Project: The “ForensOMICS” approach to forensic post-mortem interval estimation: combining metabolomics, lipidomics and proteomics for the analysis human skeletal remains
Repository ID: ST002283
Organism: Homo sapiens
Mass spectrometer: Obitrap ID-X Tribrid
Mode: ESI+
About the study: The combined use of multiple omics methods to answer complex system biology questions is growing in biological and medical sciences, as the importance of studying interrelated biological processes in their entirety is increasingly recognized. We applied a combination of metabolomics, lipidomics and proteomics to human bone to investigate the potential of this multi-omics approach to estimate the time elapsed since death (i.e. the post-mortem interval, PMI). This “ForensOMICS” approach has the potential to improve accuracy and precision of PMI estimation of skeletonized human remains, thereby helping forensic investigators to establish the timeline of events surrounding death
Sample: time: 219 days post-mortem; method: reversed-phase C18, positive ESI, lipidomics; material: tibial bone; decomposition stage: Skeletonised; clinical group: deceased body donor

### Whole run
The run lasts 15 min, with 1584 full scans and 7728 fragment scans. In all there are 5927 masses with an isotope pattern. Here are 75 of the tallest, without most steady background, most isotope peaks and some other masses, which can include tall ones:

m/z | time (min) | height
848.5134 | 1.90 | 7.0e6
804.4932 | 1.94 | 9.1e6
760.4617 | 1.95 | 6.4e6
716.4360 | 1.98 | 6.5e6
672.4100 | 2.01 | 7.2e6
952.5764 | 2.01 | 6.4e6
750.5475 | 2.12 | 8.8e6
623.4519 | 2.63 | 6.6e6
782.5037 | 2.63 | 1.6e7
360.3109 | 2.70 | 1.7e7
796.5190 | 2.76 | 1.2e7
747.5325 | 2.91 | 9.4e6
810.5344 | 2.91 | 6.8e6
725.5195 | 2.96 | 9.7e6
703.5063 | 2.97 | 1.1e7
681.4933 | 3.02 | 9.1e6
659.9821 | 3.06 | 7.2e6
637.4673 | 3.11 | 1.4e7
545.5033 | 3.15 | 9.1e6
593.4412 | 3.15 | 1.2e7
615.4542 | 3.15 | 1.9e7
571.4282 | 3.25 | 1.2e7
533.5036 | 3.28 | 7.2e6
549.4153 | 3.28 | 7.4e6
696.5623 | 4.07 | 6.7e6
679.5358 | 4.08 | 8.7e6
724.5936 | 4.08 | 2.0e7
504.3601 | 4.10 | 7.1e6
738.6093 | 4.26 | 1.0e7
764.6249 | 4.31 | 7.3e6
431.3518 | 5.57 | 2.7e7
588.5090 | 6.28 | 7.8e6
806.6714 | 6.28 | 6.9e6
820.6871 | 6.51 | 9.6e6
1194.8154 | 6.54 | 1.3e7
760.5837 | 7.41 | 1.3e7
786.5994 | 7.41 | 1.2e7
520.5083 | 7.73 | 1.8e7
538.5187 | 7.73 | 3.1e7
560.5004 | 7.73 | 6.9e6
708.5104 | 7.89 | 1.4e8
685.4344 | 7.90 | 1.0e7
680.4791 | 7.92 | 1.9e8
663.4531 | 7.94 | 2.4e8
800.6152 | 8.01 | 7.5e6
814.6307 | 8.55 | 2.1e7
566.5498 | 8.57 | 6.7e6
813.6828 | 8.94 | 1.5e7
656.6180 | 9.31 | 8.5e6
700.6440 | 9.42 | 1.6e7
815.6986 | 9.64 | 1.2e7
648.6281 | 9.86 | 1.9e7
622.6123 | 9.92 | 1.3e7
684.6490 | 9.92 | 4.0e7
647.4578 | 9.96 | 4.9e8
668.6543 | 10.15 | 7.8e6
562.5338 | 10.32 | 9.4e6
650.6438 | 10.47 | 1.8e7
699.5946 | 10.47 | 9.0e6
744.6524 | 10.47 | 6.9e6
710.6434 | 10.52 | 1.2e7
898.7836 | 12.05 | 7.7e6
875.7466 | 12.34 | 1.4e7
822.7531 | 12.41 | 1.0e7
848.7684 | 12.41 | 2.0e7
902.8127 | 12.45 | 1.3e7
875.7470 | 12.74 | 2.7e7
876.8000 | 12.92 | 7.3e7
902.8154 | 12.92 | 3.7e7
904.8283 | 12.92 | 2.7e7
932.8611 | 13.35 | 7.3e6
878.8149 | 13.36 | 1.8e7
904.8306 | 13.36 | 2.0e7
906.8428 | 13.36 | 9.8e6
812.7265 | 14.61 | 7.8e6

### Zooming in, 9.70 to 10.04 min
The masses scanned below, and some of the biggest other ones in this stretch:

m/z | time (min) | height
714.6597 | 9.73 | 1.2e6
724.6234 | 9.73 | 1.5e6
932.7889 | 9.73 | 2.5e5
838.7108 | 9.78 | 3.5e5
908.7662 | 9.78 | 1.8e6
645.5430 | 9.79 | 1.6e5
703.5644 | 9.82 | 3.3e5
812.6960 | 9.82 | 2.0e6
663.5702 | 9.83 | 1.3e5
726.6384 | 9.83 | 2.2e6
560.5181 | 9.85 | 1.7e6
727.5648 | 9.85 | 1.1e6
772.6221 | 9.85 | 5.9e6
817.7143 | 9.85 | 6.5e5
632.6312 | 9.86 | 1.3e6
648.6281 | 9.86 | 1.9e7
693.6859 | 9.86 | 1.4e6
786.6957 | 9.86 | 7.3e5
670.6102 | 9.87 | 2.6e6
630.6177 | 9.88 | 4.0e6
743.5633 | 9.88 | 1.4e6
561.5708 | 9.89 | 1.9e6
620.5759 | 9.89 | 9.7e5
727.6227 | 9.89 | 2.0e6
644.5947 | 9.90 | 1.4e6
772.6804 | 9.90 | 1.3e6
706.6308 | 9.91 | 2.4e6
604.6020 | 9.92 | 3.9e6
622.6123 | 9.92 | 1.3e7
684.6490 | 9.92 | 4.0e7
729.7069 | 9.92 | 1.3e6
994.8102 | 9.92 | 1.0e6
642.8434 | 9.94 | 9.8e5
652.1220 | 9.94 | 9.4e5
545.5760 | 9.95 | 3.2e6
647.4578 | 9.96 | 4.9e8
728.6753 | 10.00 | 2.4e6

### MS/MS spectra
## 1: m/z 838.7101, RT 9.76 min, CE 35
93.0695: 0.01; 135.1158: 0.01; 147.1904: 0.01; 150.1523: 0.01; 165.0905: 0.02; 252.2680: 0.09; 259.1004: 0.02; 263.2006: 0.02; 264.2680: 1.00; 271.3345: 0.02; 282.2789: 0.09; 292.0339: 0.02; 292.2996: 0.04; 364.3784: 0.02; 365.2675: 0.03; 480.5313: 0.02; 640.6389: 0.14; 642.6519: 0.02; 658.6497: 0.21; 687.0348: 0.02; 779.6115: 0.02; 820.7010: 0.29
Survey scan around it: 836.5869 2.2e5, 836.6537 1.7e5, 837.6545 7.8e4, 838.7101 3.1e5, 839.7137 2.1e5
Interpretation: Fragments are those of a hexosylceramide. Mass fits HexCer 18:1;O2/26:1, C50H95NO8, as [M+H]+.
Fragment ions:
  m/z 820.7010 C50H94NO7+ (loss of H2O)
  m/z 658.6497 C44H84NO2+
  m/z 640.6389 C44H82NO+
  m/z 282.2789 C18H36NO+
  m/z 264.2680 C18H34N+
  m/z 252.2680 C17H34N+

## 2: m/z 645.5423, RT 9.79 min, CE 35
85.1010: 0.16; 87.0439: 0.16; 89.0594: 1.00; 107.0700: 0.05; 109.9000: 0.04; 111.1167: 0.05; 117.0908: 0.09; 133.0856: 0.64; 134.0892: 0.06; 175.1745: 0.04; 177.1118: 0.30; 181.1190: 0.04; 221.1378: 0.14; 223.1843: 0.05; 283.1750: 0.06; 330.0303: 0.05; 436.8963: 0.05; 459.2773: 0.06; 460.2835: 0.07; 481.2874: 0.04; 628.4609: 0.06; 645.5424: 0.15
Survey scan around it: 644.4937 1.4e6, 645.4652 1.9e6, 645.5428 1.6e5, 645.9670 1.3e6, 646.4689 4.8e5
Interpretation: Tentative composition C39H74NaO5+.
Fragment ions:
  m/z 645.5424 precursor
  m/z 117.0908 C6H13O2+
  m/z 111.1167 C8H15+
  m/z 107.0700 C4H11O3+
  m/z 87.0439 C4H7O2+
  m/z 85.1010 C6H13+

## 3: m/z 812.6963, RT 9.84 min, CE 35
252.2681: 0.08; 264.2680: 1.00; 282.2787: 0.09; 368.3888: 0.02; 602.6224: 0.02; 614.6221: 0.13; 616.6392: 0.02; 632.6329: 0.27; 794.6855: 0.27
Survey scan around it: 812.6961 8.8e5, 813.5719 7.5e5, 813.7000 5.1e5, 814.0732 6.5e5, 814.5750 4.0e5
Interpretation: Lipid: HexCer 18:1;O2/24:0 (C48H93NO8, [M+H]+). Double-bond positions are not determined.
Fragment ions:
  m/z 794.6855 C48H92NO7+ (loss of H2O)
  m/z 632.6329 C42H82NO2+
  m/z 614.6221 C42H80NO+
  m/z 282.2787 C18H36NO+
  m/z 264.2680 C18H34N+
  m/z 252.2681 C17H34N+

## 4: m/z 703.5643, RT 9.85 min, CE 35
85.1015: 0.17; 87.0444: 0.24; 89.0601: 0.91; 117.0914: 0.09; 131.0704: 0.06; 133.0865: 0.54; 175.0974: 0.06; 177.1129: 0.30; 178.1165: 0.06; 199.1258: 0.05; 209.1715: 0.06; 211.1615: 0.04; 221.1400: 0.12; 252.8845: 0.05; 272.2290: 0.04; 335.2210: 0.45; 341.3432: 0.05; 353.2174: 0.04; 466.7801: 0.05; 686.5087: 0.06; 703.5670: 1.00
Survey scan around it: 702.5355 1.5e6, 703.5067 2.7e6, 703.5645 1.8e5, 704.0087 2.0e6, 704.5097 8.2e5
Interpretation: Low-mass fragments fit 131.0704 C6H11O3+, 89.0601 C4H9O2+, 87.0444 C4H7O2+, 85.1015 C6H13+. Possible markers: 89.0601 (polyethylene glycol unit). The spectrum may be mixed.

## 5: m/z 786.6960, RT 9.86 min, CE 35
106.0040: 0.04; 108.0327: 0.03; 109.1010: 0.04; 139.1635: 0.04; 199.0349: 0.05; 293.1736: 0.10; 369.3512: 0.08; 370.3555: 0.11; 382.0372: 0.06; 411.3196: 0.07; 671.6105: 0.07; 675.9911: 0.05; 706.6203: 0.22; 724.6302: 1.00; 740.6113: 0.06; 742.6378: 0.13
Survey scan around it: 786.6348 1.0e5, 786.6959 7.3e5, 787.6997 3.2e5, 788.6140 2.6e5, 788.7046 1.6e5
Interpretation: Tentative composition C50H92NO5+. A better scan would help confirm this.

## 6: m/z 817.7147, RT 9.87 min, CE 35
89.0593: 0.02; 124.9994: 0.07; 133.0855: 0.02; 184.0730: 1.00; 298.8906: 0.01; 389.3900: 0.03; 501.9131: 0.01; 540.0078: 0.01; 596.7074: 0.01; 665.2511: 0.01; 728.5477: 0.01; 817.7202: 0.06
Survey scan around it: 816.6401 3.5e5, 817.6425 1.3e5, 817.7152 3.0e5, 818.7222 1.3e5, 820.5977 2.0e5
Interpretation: sphingomyelin; SM 42:0;O2; C47H97N2O6P; [M+H]+.
Fragment ions:
  m/z 817.7202 precursor
  m/z 184.0730 C5H15NO4P+
  m/z 124.9994 C2H6O4P+

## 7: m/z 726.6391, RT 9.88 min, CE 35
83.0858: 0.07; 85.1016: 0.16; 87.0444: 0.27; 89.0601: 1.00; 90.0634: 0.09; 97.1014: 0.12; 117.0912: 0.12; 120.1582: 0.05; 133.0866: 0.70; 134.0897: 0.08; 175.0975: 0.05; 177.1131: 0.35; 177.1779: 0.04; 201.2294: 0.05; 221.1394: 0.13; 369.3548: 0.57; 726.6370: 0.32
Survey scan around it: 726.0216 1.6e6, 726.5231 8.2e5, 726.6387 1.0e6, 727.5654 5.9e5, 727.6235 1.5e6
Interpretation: Low-mass fragments fit 117.0912 C6H13O2+, 97.1014 C7H13+, 89.0601 C4H9O2+, 87.0444 C4H7O2+, 83.0858 C6H11+. Possible markers: 89.0601 (polyethylene glycol unit). The spectrum may be mixed.

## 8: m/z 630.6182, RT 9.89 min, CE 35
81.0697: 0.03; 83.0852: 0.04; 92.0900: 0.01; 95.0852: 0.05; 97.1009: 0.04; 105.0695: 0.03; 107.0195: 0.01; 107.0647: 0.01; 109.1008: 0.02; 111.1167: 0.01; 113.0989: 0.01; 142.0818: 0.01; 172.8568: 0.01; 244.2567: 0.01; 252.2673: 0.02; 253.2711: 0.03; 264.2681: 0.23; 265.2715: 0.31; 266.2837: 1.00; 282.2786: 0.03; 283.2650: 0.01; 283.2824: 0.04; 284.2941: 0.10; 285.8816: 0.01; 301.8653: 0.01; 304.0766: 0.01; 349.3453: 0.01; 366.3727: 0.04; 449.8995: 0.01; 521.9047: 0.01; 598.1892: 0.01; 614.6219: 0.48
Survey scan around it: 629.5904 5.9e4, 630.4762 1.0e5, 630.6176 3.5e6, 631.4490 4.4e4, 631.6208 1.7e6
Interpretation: Likely formula C42H81NO3 ([M+H-H2O]+, ion C42H80NO2+).
Candidates for C42H79NO2 [M+H]+, with the chance of each:
  N-(3-hydroxyoctadec-4-en-2-yl)tetracosa-2,4-dienamide, CCCCCCCCCCCCCC=CC(O)C(C)NC(=O)C=CC=CCCCCCCCCCCCCCCCCCCC (0.06)
  other (0.94)
Fragment ions:
  m/z 284.2941 C18H38NO+
  m/z 266.2837 C18H36N+
  m/z 264.2681 C18H34N+
  m/z 97.1009 C7H13+
  m/z 95.0852 C7H11+

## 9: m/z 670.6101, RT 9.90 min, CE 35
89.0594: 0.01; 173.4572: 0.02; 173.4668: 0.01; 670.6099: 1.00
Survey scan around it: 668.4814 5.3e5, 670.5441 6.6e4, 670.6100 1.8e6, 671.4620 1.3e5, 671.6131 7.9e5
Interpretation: Ion formula C42H81NNaO3+; adduct and structure open. Another ion of the same compound would help confirm this.

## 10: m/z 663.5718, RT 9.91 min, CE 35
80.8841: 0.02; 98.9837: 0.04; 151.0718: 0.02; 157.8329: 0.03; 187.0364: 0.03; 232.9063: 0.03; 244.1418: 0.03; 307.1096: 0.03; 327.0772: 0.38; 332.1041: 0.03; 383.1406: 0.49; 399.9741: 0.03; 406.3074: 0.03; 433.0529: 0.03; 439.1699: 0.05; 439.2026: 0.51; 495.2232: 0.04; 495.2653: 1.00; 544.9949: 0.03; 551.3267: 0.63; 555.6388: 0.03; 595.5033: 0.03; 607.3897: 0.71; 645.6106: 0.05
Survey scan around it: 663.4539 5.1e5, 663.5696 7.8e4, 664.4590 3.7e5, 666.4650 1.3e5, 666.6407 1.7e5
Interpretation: Tentative composition C45H75O3+. A better scan would help confirm this. Much of the strong signal is not assigned to this ion. The spectrum may be mixed.

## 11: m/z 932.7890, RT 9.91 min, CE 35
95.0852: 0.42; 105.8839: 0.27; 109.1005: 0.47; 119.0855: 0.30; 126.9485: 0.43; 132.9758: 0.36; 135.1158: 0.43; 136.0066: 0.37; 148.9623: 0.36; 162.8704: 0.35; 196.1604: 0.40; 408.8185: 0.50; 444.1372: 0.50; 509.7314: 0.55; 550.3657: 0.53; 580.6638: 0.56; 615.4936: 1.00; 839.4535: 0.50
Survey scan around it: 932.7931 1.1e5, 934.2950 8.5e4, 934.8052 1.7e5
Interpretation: Ion formula C57H106NO8+; adduct and structure open. A better scan would help confirm this. Much of the strong signal is not assigned to this ion.

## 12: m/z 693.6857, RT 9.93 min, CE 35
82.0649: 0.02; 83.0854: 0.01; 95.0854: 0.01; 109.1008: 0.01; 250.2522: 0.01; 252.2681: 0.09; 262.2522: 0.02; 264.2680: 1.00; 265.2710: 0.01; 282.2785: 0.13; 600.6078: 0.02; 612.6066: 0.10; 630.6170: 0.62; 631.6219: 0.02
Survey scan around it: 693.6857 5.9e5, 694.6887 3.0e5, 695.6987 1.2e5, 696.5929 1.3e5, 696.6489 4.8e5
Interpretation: A weak lead: Cer 44:2;O2, C44H85NO3, [M+NH4]+.
Fragment ions:
  m/z 630.6170 C42H80NO2+
  m/z 612.6066 C42H78NO+
  m/z 282.2785 C18H36NO+
  m/z 264.2680 C18H34N+
  m/z 252.2681 C17H34N+

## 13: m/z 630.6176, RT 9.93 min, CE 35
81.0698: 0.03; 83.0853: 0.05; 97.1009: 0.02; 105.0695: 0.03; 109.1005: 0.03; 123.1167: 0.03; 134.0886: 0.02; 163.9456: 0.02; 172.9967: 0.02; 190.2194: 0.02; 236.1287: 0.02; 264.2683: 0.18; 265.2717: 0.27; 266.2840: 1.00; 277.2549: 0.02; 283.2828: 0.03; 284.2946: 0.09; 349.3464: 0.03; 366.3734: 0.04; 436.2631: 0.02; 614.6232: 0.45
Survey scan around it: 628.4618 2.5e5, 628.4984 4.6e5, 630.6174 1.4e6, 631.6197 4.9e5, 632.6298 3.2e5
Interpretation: Likely formula C42H81NO3 ([M+H-H2O]+, ion C42H80NO2+).
Candidates for C42H79NO2 [M+H]+, with the chance of each:
  N-(3-hydroxyoctadec-4-en-2-yl)tetracosa-2,4-dienamide, CCCCCCCCCCCCCC=CC(O)C(C)NC(=O)C=CC=CCCCCCCCCCCCCCCCCCCC (0.06)
  other (0.94)
Fragment ions:
  m/z 284.2946 C18H38NO+
  m/z 266.2840 C18H36N+
  m/z 264.2683 C18H34N+
  m/z 83.0853 C6H11+

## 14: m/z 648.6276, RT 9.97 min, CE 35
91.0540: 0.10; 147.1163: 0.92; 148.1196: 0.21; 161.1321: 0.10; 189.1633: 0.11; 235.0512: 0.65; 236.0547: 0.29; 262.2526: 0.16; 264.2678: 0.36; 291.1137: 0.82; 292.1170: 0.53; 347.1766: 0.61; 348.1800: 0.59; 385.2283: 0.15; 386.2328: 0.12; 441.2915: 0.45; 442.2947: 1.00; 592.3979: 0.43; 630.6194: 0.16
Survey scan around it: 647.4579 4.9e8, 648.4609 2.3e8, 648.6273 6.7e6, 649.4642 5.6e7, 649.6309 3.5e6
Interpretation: Comes out with scan 8, and together they fit one molecule, C42H81NO3, as [M+H-H2O]+ there and [M+H]+ here. So this ion is probably C42H82NO3+.

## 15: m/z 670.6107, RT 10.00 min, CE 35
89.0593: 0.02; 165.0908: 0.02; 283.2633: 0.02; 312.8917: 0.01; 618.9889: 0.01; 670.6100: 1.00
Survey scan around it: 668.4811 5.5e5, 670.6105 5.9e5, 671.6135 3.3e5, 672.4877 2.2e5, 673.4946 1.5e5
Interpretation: A weak lead: Cer 42:2;O2, C42H81NO3, [M+Na]+. Another ion of the same compound would help confirm this.
Fragment ions:
  m/z 670.6100 precursor
  m/z 283.2633 C18H35O2+
  m/z 165.0908 C10H13O2+

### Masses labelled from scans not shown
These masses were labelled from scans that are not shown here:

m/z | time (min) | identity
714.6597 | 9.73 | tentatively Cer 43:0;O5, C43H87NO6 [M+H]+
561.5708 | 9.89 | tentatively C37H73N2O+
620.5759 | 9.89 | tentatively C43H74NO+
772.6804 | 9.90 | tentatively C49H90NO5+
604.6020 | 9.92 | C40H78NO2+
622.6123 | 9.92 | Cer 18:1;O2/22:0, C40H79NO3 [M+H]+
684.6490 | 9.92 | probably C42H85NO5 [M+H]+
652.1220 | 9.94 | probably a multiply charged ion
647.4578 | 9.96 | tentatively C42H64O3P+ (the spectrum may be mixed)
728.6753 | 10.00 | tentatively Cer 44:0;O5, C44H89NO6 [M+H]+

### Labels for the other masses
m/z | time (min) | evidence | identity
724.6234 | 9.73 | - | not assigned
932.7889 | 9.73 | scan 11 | probably C57H106NO8+ (the spectrum may be mixed)
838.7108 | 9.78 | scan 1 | HexCer 18:1;O2/26:1, C50H95NO8 [M+H]+
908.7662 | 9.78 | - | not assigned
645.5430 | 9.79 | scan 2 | tentatively C39H74NaO5+
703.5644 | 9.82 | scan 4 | not assigned
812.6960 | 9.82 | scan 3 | HexCer 18:1;O2/24:0, C48H93NO8 [M+H]+
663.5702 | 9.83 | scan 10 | tentatively C45H75O3+ (the spectrum may be mixed)
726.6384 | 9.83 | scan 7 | not assigned
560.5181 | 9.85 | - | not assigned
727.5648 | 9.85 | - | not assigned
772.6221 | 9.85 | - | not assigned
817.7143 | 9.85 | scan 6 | SM 42:0;O2, C47H97N2O6P [M+H]+
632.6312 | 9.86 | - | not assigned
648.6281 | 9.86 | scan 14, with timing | probably [M+H]+ of the molecule that gives 670.6102 (tentatively Cer 42:2;O2)
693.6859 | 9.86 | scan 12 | tentatively Cer 44:2;O2, C44H85NO3 [M+NH4]+
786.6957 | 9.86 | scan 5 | tentatively C50H92NO5+
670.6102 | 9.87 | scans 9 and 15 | tentatively Cer 42:2;O2, C42H81NO3 [M+Na]+
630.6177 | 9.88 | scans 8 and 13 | probably C42H81NO3 [M+H-H2O]+
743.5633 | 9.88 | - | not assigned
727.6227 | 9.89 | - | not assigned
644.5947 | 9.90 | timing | probably [M+Na]+ of the molecule that gives 622.6123 (Cer 18:1;O2/22:0)
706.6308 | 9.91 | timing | probably [M+Na]+ of the molecule that gives 684.6490 (C42H85NO5)
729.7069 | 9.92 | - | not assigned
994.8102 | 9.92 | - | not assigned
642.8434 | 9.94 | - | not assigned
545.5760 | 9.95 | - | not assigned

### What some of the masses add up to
- At 9.87 min, 2 masses probably come from one molecule, tentatively Cer 42:2;O2 (C42H81NO3): 670.6102 [M+Na]+ and 648.6281 [M+H]+.
- At 9.92 min, 2 masses probably come from one molecule, Cer 18:1;O2/22:0 (C40H79NO3): 622.6123 [M+H]+ and 644.5947 [M+Na]+.
- At 9.92 min, 2 masses probably come from one molecule, C42H85NO5: 684.6490 [M+H]+ and 706.6308 [M+Na]+.